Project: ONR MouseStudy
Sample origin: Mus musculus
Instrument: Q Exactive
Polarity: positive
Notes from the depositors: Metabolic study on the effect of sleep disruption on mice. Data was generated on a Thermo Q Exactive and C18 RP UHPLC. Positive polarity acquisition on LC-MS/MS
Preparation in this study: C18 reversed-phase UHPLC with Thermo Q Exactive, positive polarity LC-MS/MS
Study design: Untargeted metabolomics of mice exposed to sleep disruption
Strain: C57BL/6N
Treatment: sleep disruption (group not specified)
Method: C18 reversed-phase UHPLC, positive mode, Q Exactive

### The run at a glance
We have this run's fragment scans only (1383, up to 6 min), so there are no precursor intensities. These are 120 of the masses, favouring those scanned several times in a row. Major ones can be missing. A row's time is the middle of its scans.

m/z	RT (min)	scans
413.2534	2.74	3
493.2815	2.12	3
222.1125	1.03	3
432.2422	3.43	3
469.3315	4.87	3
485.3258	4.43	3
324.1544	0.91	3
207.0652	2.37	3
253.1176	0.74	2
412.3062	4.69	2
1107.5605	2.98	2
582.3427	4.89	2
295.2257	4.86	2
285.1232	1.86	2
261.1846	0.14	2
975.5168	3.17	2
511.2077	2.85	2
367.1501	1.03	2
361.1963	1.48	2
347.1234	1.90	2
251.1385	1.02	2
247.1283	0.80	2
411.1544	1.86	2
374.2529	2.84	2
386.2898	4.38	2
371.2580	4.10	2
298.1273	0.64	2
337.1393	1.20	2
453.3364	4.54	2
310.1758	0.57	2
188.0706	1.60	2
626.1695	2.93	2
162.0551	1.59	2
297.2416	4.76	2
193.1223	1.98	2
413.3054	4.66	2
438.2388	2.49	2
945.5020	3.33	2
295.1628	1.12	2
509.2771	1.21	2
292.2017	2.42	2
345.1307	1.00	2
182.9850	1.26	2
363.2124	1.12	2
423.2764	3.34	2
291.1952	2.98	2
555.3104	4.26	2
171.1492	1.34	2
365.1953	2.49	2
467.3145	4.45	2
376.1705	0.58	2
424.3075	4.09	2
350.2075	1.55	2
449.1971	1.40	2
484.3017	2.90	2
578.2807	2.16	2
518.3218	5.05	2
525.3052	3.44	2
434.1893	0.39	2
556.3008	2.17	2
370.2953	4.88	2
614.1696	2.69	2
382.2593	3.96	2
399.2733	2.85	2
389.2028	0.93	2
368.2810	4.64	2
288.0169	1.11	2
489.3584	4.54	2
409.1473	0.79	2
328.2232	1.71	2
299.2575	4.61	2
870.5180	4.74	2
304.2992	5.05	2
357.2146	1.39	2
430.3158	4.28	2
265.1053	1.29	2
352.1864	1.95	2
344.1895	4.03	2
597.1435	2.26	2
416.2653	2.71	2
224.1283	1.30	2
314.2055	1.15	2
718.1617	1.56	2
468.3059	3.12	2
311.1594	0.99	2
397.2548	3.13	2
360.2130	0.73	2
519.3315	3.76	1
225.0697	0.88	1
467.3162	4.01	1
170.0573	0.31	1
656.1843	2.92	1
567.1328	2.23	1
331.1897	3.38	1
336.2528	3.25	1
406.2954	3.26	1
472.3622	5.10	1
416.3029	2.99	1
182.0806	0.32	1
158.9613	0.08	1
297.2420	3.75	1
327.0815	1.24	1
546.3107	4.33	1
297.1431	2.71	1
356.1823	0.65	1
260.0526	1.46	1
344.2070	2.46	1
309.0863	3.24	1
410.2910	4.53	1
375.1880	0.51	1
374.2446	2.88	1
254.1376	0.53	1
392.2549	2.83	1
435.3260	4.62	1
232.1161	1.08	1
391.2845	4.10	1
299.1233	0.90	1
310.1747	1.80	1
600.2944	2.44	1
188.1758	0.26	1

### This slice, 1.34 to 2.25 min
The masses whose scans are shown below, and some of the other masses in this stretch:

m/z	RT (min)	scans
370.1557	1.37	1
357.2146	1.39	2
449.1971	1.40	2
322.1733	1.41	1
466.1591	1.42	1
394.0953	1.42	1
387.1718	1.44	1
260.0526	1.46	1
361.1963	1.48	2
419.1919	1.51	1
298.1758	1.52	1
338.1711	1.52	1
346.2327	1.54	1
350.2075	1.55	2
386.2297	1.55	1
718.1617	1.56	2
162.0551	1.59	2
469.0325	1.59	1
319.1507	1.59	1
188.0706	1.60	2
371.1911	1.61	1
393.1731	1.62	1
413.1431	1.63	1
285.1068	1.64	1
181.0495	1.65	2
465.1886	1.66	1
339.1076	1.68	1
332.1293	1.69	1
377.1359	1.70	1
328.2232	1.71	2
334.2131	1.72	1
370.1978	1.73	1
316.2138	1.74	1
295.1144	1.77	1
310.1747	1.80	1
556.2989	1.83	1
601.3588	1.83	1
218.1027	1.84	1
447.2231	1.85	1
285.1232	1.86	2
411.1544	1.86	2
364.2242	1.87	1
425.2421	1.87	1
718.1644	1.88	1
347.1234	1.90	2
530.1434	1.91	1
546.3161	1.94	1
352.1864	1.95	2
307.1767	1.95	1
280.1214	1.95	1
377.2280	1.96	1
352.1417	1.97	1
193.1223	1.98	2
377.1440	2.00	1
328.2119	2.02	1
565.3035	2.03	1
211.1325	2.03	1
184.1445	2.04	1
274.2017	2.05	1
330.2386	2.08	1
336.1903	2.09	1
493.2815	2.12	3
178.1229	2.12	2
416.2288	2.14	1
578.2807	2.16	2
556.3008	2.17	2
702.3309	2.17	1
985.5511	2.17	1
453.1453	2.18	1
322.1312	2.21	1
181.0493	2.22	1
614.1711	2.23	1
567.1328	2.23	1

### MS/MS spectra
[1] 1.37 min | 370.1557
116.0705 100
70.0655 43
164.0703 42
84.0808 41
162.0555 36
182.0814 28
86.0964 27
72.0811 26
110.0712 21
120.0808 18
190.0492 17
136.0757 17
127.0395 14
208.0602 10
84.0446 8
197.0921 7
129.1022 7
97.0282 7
Tentative formulas, best first: C20H21FN3O3+, score 0.11. Fragments with one fitting formula: 127.0395 C6H7O3+, 120.0808 C8H10N+, 116.0705 C5H10NO2+, 110.0712 C5H8N3+, 86.0964 C5H12N+, 84.0808 C5H10N+, 84.0446 C4H6NO+, 72.0811 C4H10N+, 70.0655 C4H8N+. Often a marker: 120.0808 (phenylalanine immonium), 110.0712 (histidine immonium), 86.0964 (leucine or isoleucine immonium); isomers are possible.

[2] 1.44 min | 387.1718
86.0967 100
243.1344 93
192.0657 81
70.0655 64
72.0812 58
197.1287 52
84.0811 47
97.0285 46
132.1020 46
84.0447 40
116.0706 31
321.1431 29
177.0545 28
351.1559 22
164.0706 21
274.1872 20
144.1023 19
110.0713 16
Tentative formulas, best first: C21H24FN2O4+, score 0.20. Fragments with one fitting formula: 144.1023 C7H14NO2+, 132.1020 C6H14NO2+, 116.0706 C5H10NO2+, 110.0713 C5H8N3+, 97.0285 C5H5O2+, 86.0967 C5H12N+, 84.0811 C5H10N+, 84.0447 C4H6NO+, 72.0812 C4H10N+, 70.0655 C4H8N+. Often a marker: 110.0713 (histidine immonium), 86.0967 (leucine or isoleucine immonium), 84.0811 (lysine or pipecolate immonium); isomers are possible.

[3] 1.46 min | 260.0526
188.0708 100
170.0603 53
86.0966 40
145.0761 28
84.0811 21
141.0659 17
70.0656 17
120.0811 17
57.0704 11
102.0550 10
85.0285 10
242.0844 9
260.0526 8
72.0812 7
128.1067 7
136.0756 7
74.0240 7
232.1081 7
Fragments with one fitting formula: 141.0659 C6H9N2O2+, 120.0811 C8H10N+, 102.0550 C4H8NO2+, 85.0285 C4H5O2+, 74.0240 C2H4NO2+, 72.0812 C4H10N+, 70.0656 C4H8N+, 57.0704 C4H9+. Often a marker: 120.0811 (phenylalanine immonium), 70.0656 (proline immonium); isomers are possible.

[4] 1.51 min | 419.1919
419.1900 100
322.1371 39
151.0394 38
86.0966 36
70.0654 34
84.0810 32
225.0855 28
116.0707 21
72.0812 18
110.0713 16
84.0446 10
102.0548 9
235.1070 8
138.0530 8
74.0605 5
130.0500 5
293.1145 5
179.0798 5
Likely formula C18H28N4O6 ([M+Na]+, ion C18H28N4NaO6+). Confidence 0.92. Class: Polypeptides.
Annotated peaks:
419.1900 C18H28N4NaO6+ precursor
322.1371 C13H21N3NaO5+ (C5H7NO lost)
235.1070 C12H15N2O3+ (C6H13N2NaO3 lost)
225.0855 C8H14N2NaO4+ (C10H14N2O2 lost)
179.0798 C7H12N2NaO2+
151.0394 C8H7O3+
138.0530 C5H9NNaO2+
130.0500 C5H8NO3+
116.0707 C5H10NO2+
110.0713 C5H8N3+
102.0548 C4H8NO2+
86.0966 C5H12N+
84.0810 C5H10N+
84.0446 C4H6NO+
74.0605 C3H8NO+
72.0812 C4H10N+
70.0654 C4H8N+

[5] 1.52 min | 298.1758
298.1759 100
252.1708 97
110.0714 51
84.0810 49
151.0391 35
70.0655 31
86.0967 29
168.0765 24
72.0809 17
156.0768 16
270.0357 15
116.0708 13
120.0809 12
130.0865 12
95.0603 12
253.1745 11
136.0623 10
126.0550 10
Tentative composition C14H24N3O4+. Confidence 0.70.
Possible structures for C14H23N3O4 [M+H]+ (probability):
CCCCCCC(NC(Cc1cnc[nH]1)C(=O)O)C(=O)O, p=0.04
CCCCCCC(O)C(=O)NC(Cc1cnc[nH]1)C(=O)O (in silico), p=0.03
CCCCCC(O)CC(=O)NC(Cc1cnc[nH]1)C(=O)O (in silico), p=0.03
something else, p=0.90
Annotated peaks:
298.1759 C14H24N3O4+ precursor
252.1708 C13H22N3O2+ (CH2O2 lost)
168.0765 C7H10N3O2+ (C7H14O2 lost)
156.0768 C6H10N3O2+ (C8H14O2 lost)
151.0391 C8H7O3+ (C6H17N3O lost)
136.0623 C7H8N2O+•
130.0865 C6H12NO2+ (C8H12N2O2 lost)
126.0550 C6H8NO2+ (C8H16N2O2 lost)
120.0809 C8H10N+ (C6H14N2O4 lost)
116.0708 C5H10NO2+ (C9H14N2O2 lost)
110.0714 C5H8N3+ (C9H16O4 lost)
95.0603 C5H7N2+
86.0967 C5H12N+
84.0810 C5H10N+
72.0809 C4H10N+
70.0655 C4H8N+

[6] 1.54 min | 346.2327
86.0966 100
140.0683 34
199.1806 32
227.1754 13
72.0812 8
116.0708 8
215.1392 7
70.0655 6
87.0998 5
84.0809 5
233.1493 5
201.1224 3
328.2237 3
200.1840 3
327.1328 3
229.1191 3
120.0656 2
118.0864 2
Likely formula C16H31N3O5 ([M+H]+, ion C16H32N3O5+). Confidence 0.99.
Annotated peaks:
233.1493 C10H21N2O4+ (C6H11NO lost)
227.1754 C12H23N2O2+ (C4H9NO3 lost)
215.1392 C10H19N2O3+ (C6H13NO2 lost)
199.1806 C11H23N2O+ (C5H9NO4 lost)
116.0708 C5H10NO2+
86.0966 C5H12N+
84.0809 C5H10N+
72.0812 C4H10N+
70.0655 C4H8N+

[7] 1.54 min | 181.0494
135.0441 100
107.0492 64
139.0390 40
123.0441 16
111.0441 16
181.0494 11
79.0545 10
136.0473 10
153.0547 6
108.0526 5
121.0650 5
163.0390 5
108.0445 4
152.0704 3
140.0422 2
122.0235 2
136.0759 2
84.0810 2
The ion is C9H9O4+. Confidence 1.00.
Annotated peaks:
181.0494 C9H9O4+ precursor
163.0390 C9H7O3+ (H2O lost)
153.0547 C8H9O3+ (CO lost)
139.0390 C7H7O3+ (C2H2O lost)
135.0441 C8H7O2+ (CH2O2 lost)
123.0441 C7H7O2+ (C2H2O2 lost)
111.0441 C6H7O2+ (C3H2O2 lost)
107.0492 C7H7O+ (C2H2O3 lost)
79.0545 C6H7+ (C3H2O4 lost)

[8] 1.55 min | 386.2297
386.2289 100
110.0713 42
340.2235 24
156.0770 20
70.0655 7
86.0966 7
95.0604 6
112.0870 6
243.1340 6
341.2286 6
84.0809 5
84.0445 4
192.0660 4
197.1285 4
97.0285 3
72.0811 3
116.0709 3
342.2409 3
Tentative composition C18H32N3O6+. Confidence 0.89. Class: Carboxylic acids and derivatives.
Annotated peaks:
386.2289 C18H32N3O6+ precursor
340.2235 C17H30N3O4+ (CH2O2 lost)
243.1340 C11H19N2O4+ (C7H13NO2 lost)
197.1285 C10H17N2O2+ (C8H15NO4 lost)
192.0660 C10H10NO3+
156.0770 C6H10N3O2+
116.0709 C5H10NO2+
112.0870 C5H10N3+
110.0713 C5H8N3+
97.0285 C5H5O2+
95.0604 C5H7N2+
86.0966 C5H12N+
84.0809 C5H10N+
84.0445 C4H6NO+
72.0811 C4H10N+
70.0655 C4H8N+

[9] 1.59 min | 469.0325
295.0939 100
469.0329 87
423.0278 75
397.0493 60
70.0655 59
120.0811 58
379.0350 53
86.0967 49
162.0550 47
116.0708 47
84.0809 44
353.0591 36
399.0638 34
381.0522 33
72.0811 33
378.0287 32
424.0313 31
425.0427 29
Mass differences fit CO2 to 425.0427, CH2O2 to 423.0278. Fragments with one fitting formula: 120.0811 C8H10N+, 116.0708 C5H10NO2+, 86.0967 C5H12N+, 84.0809 C5H10N+, 72.0811 C4H10N+, 70.0655 C4H8N+. Often a marker: 120.0811 (phenylalanine immonium), 86.0967 (leucine or isoleucine immonium), 84.0809 (lysine or pipecolate immonium); isomers are possible.

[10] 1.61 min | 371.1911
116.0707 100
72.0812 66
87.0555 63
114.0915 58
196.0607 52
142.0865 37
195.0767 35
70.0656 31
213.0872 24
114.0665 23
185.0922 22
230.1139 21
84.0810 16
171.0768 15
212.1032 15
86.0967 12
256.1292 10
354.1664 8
Likely formula C16H26N4O6 ([M+H]+, ion C16H27N4O6+). Confidence 0.99.
Possible structures for C16H26N4O6 [M+H]+ (probability):
CC(=O)NC(C(=O)NC(CC(N)=O)C(=O)N1CCCC1C(=O)O)C(C)C (in silico), p=0.10
something else, p=0.90
Annotated peaks:
354.1664 C16H24N3O6+ (NH3 lost)
256.1292 C11H18N3O4+ (C5H9NO2 lost)
230.1139 C9H16N3O4+ (C7H11NO2 lost)
213.0872 C9H13N2O4+ (C7H14N2O2 lost)
212.1032 C9H14N3O3+ (C7H13NO3 lost)
196.0607 C9H10NO4+ (C7H17N3O2 lost)
195.0767 C9H11N2O3+ (C7H16N2O3 lost)
185.0922 C8H13N2O3+ (C8H14N2O3 lost)
171.0768 C7H11N2O3+
142.0865 C7H12NO2+
116.0707 C5H10NO2+
114.0915 C6H12NO+
114.0665 C4H8N3O+
87.0555 C3H7N2O+
86.0967 C5H12N+
84.0810 C5H10N+
72.0812 C4H10N+
70.0656 C4H8N+

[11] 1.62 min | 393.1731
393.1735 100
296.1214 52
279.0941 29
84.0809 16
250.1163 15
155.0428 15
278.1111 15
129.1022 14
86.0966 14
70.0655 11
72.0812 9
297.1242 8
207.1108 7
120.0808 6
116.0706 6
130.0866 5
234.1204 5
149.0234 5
Appears at about the same time as scan 10, and the two masses fit one molecule, C16H26N4O6, as [M+H]+ there and [M+Na]+ here. That would make the ion C16H26N4NaO6+.
Annotated peaks:
393.1735 C16H26N4NaO6+ precursor
296.1214 C11H19N3NaO5+ (C5H7NO lost)
279.0941 C11H16N2NaO5+ (C5H10N2O lost)
278.1111 C11H17N3NaO4+ (C5H9NO2 lost)
250.1163 C10H17N3NaO3+ (C6H9NO3 lost)
234.1204 C10H17N3NaO2+ (C6H9NO4 lost)
207.1108 C9H16N2NaO2+ (C7H10N2O4 lost)
155.0428 C4H8N2NaO3+
149.0234 C8H5O3+
130.0866 C6H12NO2+
129.1022 C6H13N2O+
120.0808 C8H10N+
116.0706 C5H10NO2+
86.0966 C5H12N+
84.0809 C5H10N+
72.0812 C4H10N+
70.0655 C4H8N+

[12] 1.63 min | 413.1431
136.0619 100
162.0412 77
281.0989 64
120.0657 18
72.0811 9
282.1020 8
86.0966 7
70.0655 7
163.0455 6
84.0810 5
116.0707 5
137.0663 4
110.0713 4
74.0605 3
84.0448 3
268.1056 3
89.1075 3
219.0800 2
Tentative: N6-Threonylcarbamoyladenosine (C15H20N6O8, [M+H]+), C(O)C1OC(n2cnc3c(NC(=O)NC(C(=O)O)C(C)O)ncnc32)C(O)C1O, or a close isomer.
Annotated peaks:
281.0989 C10H13N6O4+ (C5H8O4 lost)
162.0412 C6H4N5O+
136.0619 C5H6N5+
120.0657 C4H10NO3+
74.0605 C3H8NO+

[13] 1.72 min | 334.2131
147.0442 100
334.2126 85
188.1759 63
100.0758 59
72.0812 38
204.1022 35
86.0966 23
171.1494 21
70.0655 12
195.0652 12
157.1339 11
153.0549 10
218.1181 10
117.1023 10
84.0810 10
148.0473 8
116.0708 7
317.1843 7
Likely formula C18H27N3O3 ([M+H]+, ion C18H28N3O3+). Confidence 0.97.
Possible structures for C18H27N3O3 [M+H]+ (probability):
CC(=O)NCCCNCCCCNC(=O)C=Cc1ccc(O)cc1 (in silico), p=0.19
something else, p=0.81
Annotated peaks:
334.2126 C18H28N3O3+ precursor
218.1181 C13H16NO2+ (C5H12N2O lost)
204.1022 C12H14NO2+ (C6H14N2O lost)
188.1759 C9H22N3O+ (C9H6O2 lost)
171.1494 C9H19N2O+ (C9H9NO2 lost)
157.1339 C8H17N2O+ (C10H11NO2 lost)
153.0549 C8H9O3+ (C10H19N3 lost)
147.0442 C9H7O2+ (C9H21N3O lost)
117.1023 C5H13N2O+
116.0708 C5H10NO2+
100.0758 C5H10NO+
86.0966 C5H12N+
84.0810 C5H10N+
72.0812 C4H10N+
70.0655 C4H8N+

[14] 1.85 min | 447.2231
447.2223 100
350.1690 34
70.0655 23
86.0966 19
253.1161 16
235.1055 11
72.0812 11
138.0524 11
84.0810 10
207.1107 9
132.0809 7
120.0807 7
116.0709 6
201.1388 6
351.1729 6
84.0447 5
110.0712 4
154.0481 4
Likely formula C20H32N4O6 ([M+Na]+, ion C20H32N4NaO6+). Confidence 0.93.
Possible structures for C20H32N4O6 [M+Na]+ (probability):
CC(=O)NC(C)C(=O)NC(C(=O)N1CCCC1C(=O)N1CCCC1C(=O)O)C(C)C (in silico), p=0.11
something else, p=0.89
Annotated peaks:
447.2223 C20H32N4NaO6+ precursor
350.1690 C15H25N3NaO5+ (C5H7NO lost)
253.1161 C10H18N2NaO4+ (C10H14N2O2 lost)
235.1055 C10H16N2NaO3+
207.1107 C9H16N2NaO2+
201.1388 C13H17N2+
154.0481 C5H9NNaO3+
138.0524 C5H9NNaO2+
132.0809 C9H10N+
120.0807 C8H10N+
116.0709 C5H10NO2+
110.0712 C5H8N3+
86.0966 C5H12N+
84.0810 C5H10N+
84.0447 C4H6NO+
72.0812 C4H10N+
70.0655 C4H8N+

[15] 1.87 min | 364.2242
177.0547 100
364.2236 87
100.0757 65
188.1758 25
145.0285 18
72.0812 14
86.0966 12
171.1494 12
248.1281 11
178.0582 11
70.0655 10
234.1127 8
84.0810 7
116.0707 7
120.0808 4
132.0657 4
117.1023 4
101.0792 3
Likely formula C19H29N3O4 ([M+H]+, ion C19H30N3O4+). Confidence 0.92.
Possible structures for C19H29N3O4 [M+H]+ (probability):
COc1cc(C=CC(=O)NCCCCNCCCNC(C)=O)ccc1O (in silico), p=0.12
COc1cc(C=CC(=O)NCCCNCCCCNC(C)=O)ccc1O (in silico), p=0.07
something else, p=0.81
Annotated peaks:
364.2236 C19H30N3O4+ precursor
248.1281 C14H18NO3+ (C5H12N2O lost)
234.1127 C13H16NO3+ (C6H14N2O lost)
188.1758 C9H22N3O+ (C10H8O3 lost)
177.0547 C10H9O3+ (C9H21N3O lost)
171.1494 C9H19N2O+ (C10H11NO3 lost)
145.0285 C9H5O2+
116.0707 C5H10NO2+
100.0757 C5H10NO+
86.0966 C5H12N+
84.0810 C5H10N+
72.0812 C4H10N+
70.0655 C4H8N+

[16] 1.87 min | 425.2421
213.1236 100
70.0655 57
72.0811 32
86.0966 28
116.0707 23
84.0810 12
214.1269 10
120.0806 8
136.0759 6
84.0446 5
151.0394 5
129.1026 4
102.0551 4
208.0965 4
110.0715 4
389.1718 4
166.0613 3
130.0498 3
Comes out with scan 14, and the two masses fit one molecule, C20H32N4O6, as [M+Na]+ there and [M+H]+ here. That would make the ion C20H33N4O6+.
Annotated peaks:
213.1236 C10H17N2O3+
208.0965 C11H14NO3+
151.0394 C8H7O3+
136.0759 C8H10NO+
129.1026 C6H13N2O+
120.0806 C8H10N+
116.0707 C5H10NO2+
110.0715 C5H8N3+
102.0551 C4H8NO2+
86.0966 C5H12N+
84.0810 C5H10N+
84.0446 C4H6NO+
72.0811 C4H10N+
70.0655 C4H8N+

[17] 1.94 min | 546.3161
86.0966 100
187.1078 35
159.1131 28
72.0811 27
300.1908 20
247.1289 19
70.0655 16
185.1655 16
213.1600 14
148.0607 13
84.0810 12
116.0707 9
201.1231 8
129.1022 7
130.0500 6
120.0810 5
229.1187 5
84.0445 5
Likely formula C24H43N5O9 ([M+H]+, ion C24H44N5O9+). Confidence 0.96.
Annotated peaks:
300.1908 C14H26N3O4+
247.1289 C10H19N2O5+
229.1187 C10H17N2O4+
213.1600 C11H21N2O2+
201.1231 C9H17N2O3+
187.1078 C8H15N2O3+
185.1655 C10H21N2O+
159.1131 C7H15N2O2+
148.0607 C5H10NO4+
130.0500 C5H8NO3+
129.1022 C6H13N2O+
120.0810 C8H10N+
116.0707 C5H10NO2+
86.0966 C5H12N+
84.0810 C5H10N+
84.0445 C4H6NO+
72.0811 C4H10N+
70.0655 C4H8N+

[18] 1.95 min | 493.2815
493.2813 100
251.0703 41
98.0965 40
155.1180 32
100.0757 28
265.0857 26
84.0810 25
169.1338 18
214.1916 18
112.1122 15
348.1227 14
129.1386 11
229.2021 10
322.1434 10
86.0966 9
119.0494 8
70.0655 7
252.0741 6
Likely formula C28H36N4O4 ([M+H]+, ion C28H37N4O4+). Confidence 0.98.
Possible structures for C28H36N4O4 [M+H]+ (probability):
O=C1C2c3cc(ccc3OC2c2ccc(O)cc2)C2CC(O)=NCCCN1CCCCNCCCN2, p=0.28
O=C1CC2NCCCNCCCCN(CCCN1)C(=O)C=Cc1ccc(O)c(c1)Oc1ccc2cc1, p=0.17
O=C1CC2NCCCCNCCCN(CCCN1)C(=O)C1c3cc2ccc3OC1c1ccc(O)cc1, p=0.05
O=C1CC2NCCCNCCCCN(CCCN1)C(=O)C1c3c(cccc32)OC1c1ccc(O)cc1, p=0.04
something else, p=0.46
Annotated peaks:
493.2813 C28H37N4O4+ precursor
348.1227 C21H18NO4+ (C7H19N3 lost)
322.1434 C20H20NO3+ (C8H17N3O lost)
265.0857 C17H13O3+
251.0703 C16H11O3+
229.2021 C11H25N4O+
214.1916 C11H24N3O+
169.1338 C9H17N2O+
155.1180 C8H15N2O+
129.1386 C7H17N2+
119.0494 C8H7O+
112.1122 C7H14N+
100.0757 C5H10NO+
98.0965 C6H12N+
86.0966 C5H12N+
84.0810 C5H10N+
70.0655 C4H8N+

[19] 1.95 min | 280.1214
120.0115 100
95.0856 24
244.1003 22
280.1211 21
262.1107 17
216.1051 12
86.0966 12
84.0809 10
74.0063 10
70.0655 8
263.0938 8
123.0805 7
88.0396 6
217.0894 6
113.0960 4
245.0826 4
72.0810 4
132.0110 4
Likely formula C11H21NO5S ([M+H]+, ion C11H22NO5S+). Confidence 0.97. Class: Carboxylic acids and derivatives.
Possible structures for C11H21NO5S [M+H]+ (probability):
CCCCCC(O)C(SCC(N)C(=O)O)C(=O)O (in silico), p=0.15
something else, p=0.85
Annotated peaks:
280.1211 C11H22NO5S+ precursor
263.0938 C11H19O5S+ (NH3 lost)
262.1107 C11H20NO4S+ (H2O lost)
244.1003 C11H18NO3S+ (2 H2O lost)
217.0894 C10H17O3S+ (CH5NO2 lost)
216.1051 C10H18NO2S+ (CH2O2 + H2O lost)
132.0110 C4H6NO2S+ (C7H16O3 lost)
123.0805 C8H11O+
120.0115 C3H6NO2S+ (C8H16O3 lost)
113.0960 C7H13O+ (C4H9NO4S lost)
95.0856 C7H11+ (C4H11NO5S lost)
88.0396 C3H6NO2+ (C8H16O3S lost)
86.0966 C5H12N+ (C6H10O5S lost)
84.0809 C5H10N+ (C6H12O5S lost)
74.0063 C2H4NS+
72.0810 C4H10N+
70.0655 C4H8N+

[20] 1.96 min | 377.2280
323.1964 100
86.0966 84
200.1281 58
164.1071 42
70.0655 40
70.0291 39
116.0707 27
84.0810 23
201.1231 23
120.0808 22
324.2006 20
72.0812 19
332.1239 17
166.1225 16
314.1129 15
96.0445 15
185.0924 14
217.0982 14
Likely formula C17H32N2O7 ([M+H]+, ion C17H33N2O7+). Confidence 0.85.
Annotated peaks:
323.1964 C17H27N2O4+ (3 H2O lost)
201.1231 C9H17N2O3+ (C8H16O4 lost)
200.1281 C10H18NO3+ (C7H15NO4 lost)
185.0924 C8H13N2O3+ (C9H20O4 lost)
166.1225 C10H16NO+
164.1071 C10H14NO+
120.0808 C8H10N+
116.0707 C5H10NO2+
96.0445 C5H6NO+
86.0966 C5H12N+
84.0810 C5H10N+
72.0812 C4H10N+
70.0655 C4H8N+
70.0291 C3H4NO+

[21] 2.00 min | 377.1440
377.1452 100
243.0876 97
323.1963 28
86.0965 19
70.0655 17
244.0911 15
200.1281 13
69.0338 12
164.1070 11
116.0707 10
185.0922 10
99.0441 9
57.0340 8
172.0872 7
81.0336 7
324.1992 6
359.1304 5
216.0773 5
Likely Riboflavin, Cc1cc2nc3c(=O)[nH]c(=O)nc-3n(CC(O)C(O)C(O)CO)c2cc1C (C17H20N4O6, [M+H]+). Confidence 0.80. Class: Pteridines and derivatives.
Possible structures for C17H20N4O6 [M+H]+ (probability):
Riboflavin, Cc1cc2nc3c(=O)[nH]c(=O)nc-3n(CC(O)C(O)C(O)CO)c2cc1C, p=0.80
Cc1cc2nc3[nH]c(=O)n(CC(O)C(O)C(O)CO)c(=O)c3nc2cc1C, p=0.04
something else, p=0.16
Annotated peaks:
377.1452 C17H21N4O6+ precursor
216.0773 C11H10N3O2+ (C6H11NO4 lost)
185.0922 C8H13N2O3+ (C9H8N2O3 lost)
172.0872 C10H10N3+
164.1070 C10H14NO+
116.0707 C5H10NO2+
99.0441 C5H7O2+
86.0965 C5H12N+
81.0336 C5H5O+
70.0655 C4H8N+
69.0338 C4H5O+
57.0340 C3H5O+

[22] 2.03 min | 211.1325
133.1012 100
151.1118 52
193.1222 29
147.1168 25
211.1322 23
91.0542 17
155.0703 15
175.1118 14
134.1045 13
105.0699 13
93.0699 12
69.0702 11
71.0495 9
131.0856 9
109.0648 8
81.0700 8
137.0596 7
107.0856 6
Level 2: Jasmonic acid | C12H18O3 | [M+H]+ | CCC=CCC1C(=O)CCC1CC(=O)O. Class: Fatty Acyls.
Annotated peaks:
211.1322 C12H19O3+ precursor
193.1222 C12H17O2+ (H2O lost)
175.1118 C12H15O+ (2 H2O lost)
155.0703 C8H11O3+ (C4H8 lost)
151.1118 C10H15O+ (C2H4O2 lost)
147.1168 C11H15+ (CH2O2 + H2O lost)
137.0596 C8H9O2+ (C4H10O lost)
133.1012 C10H13+ (C2H6O3 lost)
131.0856 C10H11+
109.0648 C7H9O+ (C5H10O2 lost)
107.0856 C8H11+ (C4H8O3 lost)
105.0699 C8H9+ (C4H10O3 lost)
93.0699 C7H9+ (C5H10O3 lost)
91.0542 C7H7+ (C5H12O3 lost)
81.0700 C6H9+ (C6H10O3 lost)
71.0495 C4H7O+ (C8H12O2 lost)
69.0702 C5H9+ (C7H10O3 lost)

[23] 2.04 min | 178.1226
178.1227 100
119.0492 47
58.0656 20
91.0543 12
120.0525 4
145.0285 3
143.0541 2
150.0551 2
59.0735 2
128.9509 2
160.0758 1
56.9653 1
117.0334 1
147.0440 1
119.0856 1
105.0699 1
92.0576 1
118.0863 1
The ion is C11H16NO+. Confidence 1.00.
Possible structures for C11H16NO [M]+ (probability):
(3-formylphenyl)methyl-trimethylazanium, C[N+](C)(C)Cc1cccc(C=O)c1, p=0.34
(2-formylphenyl)methyl-trimethylazanium, C[N+](C)(C)Cc1ccccc1C=O, p=0.27
trimethyl(phenacyl)azanium, C[N+](C)(C)CC(=O)c1ccccc1, p=0.16
(4-formylphenyl)methyl-trimethylazanium, C[N+](C)(C)Cc1ccc(C=O)cc1, p=0.04
something else, p=0.19
Annotated peaks:
178.1227 C11H16NO+ precursor
119.0492 C8H7O+ (C3H9N lost)
91.0543 C7H7+ (C4H9NO lost)
58.0656 C3H8N+ (C8H8O lost)

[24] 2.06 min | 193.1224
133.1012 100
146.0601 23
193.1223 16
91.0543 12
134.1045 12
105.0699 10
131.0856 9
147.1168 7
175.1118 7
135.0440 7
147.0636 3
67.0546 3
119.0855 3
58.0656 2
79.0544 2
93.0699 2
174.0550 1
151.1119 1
Comes out with scan 22, and the two masses fit one molecule, C12H18O3, as [M+H]+ there and [M+H-H2O]+ here. So this ion is probably C12H17O2+.
Possible structures for C12H16O2 [M+H]+ (probability):
CC(=O)OC1CC2CC1C1CC=CC21, p=0.21
C=C(C)C1C=CC2(C)OC(=O)CC2C1, p=0.06
something else, p=0.73
Annotated peaks:
193.1223 C12H17O2+ precursor
175.1118 C12H15O+ (H2O lost)
147.1168 C11H15+ (CH2O2 lost)
135.0440 C8H7O2+ (C4H10 lost)
133.1012 C10H13+ (C2H4O2 lost)
131.0856 C10H11+ (C2H6O2 lost)
105.0699 C8H9+ (C4H8O2 lost)
91.0543 C7H7+ (C5H10O2 lost)

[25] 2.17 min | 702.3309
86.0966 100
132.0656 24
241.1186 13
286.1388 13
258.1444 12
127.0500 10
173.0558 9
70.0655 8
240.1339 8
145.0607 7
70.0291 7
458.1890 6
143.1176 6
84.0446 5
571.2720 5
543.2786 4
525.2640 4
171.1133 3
Likely formula C29H47N7O13 ([M+H]+, ion C29H48N7O13+). Confidence 0.96. Class: Carboxylic acids and derivatives.
Annotated peaks:
571.2720 C24H39N6O10+ (C5H9NO3 lost)
258.1444 C11H20N3O4+
240.1339 C11H18N3O3+
173.0558 C6H9N2O4+
145.0607 C5H9N2O3+
143.1176 C7H15N2O+
132.0656 C5H10NO3+
127.0500 C5H7N2O2+
86.0966 C5H12N+
84.0446 C4H6NO+
70.0655 C4H8N+
70.0291 C3H4NO+

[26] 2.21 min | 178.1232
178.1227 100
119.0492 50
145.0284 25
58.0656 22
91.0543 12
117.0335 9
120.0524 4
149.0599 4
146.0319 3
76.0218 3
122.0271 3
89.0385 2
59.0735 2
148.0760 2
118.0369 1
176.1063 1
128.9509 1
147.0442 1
The ion is C11H16NO+. Confidence 1.00.
Possible structures for C11H16NO [M]+ (probability):
(2-formylphenyl)methyl-trimethylazanium, C[N+](C)(C)Cc1ccccc1C=O, p=0.16
trimethyl(phenacyl)azanium, C[N+](C)(C)CC(=O)c1ccccc1, p=0.09
(3-formylphenyl)methyl-trimethylazanium, C[N+](C)(C)Cc1cccc(C=O)c1, p=0.06
something else, p=0.69
Annotated peaks:
178.1227 C11H16NO+ precursor
119.0492 C8H7O+ (C3H9N lost)
91.0543 C7H7+ (C4H9NO lost)
89.0385 C7H5+ (C4H11NO lost)
58.0656 C3H8N+ (C8H8O lost)

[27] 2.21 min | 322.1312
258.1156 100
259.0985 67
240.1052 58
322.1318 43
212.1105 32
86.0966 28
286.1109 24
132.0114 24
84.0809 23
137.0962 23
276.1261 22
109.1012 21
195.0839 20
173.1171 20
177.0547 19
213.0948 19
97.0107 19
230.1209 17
Likely formula C13H23NO6S ([M+H]+, ion C13H24NO6S+). Confidence 0.99. Class: Carboxylic acids and derivatives.
Annotated peaks:
322.1318 C13H24NO6S+ precursor
286.1109 C13H20NO4S+ (2 H2O lost)
276.1261 C12H22NO4S+ (CH2O2 lost)
258.1156 C12H20NO3S+ (CH2O2 + H2O lost)
240.1052 C12H18NO2S+
230.1209 C11H20NO2S+ (C2H4O4 lost)
213.0948 C11H17O2S+ (C2H7NO4 lost)
212.1105 C11H18NOS+ (C2H6O5 lost)
195.0839 C11H15OS+
177.0547 C10H9O3+
173.1171 C9H17O3+ (C4H7NO3S lost)
137.0962 C9H13O+ (C4H11NO5S lost)
132.0114 C4H6NO2S+ (C9H18O4 lost)
109.1012 C8H13+
97.0107 C5H5S+
86.0966 C5H12N+
84.0809 C5H10N+

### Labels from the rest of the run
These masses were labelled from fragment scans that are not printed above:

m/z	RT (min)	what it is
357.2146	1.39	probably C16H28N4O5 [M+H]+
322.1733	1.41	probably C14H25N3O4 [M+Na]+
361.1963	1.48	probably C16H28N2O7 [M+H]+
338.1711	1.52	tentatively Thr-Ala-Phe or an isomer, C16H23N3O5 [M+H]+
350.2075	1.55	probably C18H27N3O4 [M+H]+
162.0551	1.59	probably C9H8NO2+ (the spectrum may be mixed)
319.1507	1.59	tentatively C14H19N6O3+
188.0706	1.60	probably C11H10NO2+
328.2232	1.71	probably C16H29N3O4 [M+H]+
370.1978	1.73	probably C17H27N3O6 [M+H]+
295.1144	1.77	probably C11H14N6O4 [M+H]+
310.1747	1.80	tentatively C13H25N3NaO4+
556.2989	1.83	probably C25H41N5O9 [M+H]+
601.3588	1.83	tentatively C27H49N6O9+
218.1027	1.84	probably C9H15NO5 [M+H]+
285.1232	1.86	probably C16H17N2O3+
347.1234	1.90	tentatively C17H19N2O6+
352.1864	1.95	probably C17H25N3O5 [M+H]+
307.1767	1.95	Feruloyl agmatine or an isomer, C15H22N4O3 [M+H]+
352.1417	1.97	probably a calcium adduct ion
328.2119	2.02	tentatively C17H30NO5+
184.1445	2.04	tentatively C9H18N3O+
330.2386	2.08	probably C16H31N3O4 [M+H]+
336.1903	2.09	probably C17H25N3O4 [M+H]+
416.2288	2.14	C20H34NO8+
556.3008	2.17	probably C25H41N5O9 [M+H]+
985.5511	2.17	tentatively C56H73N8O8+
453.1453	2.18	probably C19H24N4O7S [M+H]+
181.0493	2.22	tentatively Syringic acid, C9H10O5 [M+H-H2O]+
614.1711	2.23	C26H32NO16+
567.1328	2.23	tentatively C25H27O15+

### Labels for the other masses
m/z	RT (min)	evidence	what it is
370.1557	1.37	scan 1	not assigned
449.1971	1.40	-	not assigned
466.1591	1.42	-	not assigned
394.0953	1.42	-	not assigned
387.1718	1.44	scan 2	not assigned
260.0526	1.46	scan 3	not assigned
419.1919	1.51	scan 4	probably C18H28N4O6 [M+Na]+
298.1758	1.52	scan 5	tentatively C14H24N3O4+
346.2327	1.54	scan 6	probably C16H31N3O5 [M+H]+
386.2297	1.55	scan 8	tentatively C18H32N3O6+
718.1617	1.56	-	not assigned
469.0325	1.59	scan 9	not assigned
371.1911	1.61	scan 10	probably C16H26N4O6 [M+H]+
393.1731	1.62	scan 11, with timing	probably [M+Na]+ of the molecule that gives 371.1911 (C16H26N4O6)
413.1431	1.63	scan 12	tentatively N6-Threonylcarbamoyladenosine or an isomer, C15H20N6O8 [M+H]+
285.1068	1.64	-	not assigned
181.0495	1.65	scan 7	C9H9O4+
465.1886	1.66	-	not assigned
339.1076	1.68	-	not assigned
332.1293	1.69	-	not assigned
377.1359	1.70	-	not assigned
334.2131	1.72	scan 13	probably C18H27N3O3 [M+H]+
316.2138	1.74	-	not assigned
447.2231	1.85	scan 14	probably C20H32N4O6 [M+Na]+
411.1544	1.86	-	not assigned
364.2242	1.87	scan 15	probably C19H29N3O4 [M+H]+
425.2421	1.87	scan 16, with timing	probably [M+H]+ of the molecule that gives 447.2231 (C20H32N4O6)
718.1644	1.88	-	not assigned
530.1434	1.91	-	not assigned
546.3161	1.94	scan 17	probably C24H43N5O9 [M+H]+
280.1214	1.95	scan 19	probably C11H21NO5S [M+H]+
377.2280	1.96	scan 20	probably C17H32N2O7 [M+H]+
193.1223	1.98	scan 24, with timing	probably [M+H-H2O]+ of the molecule that gives 211.1325 (putatively Jasmonic acid)
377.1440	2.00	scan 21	likely Riboflavin, C17H20N4O6 [M+H]+
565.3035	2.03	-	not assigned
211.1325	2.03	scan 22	putatively Jasmonic acid, C12H18O3 [M+H]+
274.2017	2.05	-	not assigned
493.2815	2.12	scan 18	probably C28H36N4O4 [M+H]+
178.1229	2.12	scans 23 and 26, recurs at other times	C11H16NO+ (perhaps background, or a peak's tail)
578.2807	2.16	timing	probably [M+Na]+ of the molecule that gives 556.3008 (C25H41N5O9)
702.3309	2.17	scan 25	probably C29H47N7O13 [M+H]+
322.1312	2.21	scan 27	probably C13H23NO6S [M+H]+

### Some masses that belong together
- At 1.61 min, 2 masses probably come from one molecule, C16H26N4O6: 371.1911 [M+H]+ and 393.1731 [M+Na]+.
- At 1.85 min, 2 masses probably come from one molecule, C20H32N4O6: 447.2231 [M+Na]+ and 425.2421 [M+H]+.
- At 2.03 min, 2 masses probably come from one molecule, putatively Jasmonic acid (C12H18O3): 211.1325 [M+H]+ and 193.1223 [M+H-H2O]+.
- At 2.17 min, 2 masses probably come from one molecule, C25H41N5O9: 556.3008 [M+H]+ and 578.2807 [M+Na]+.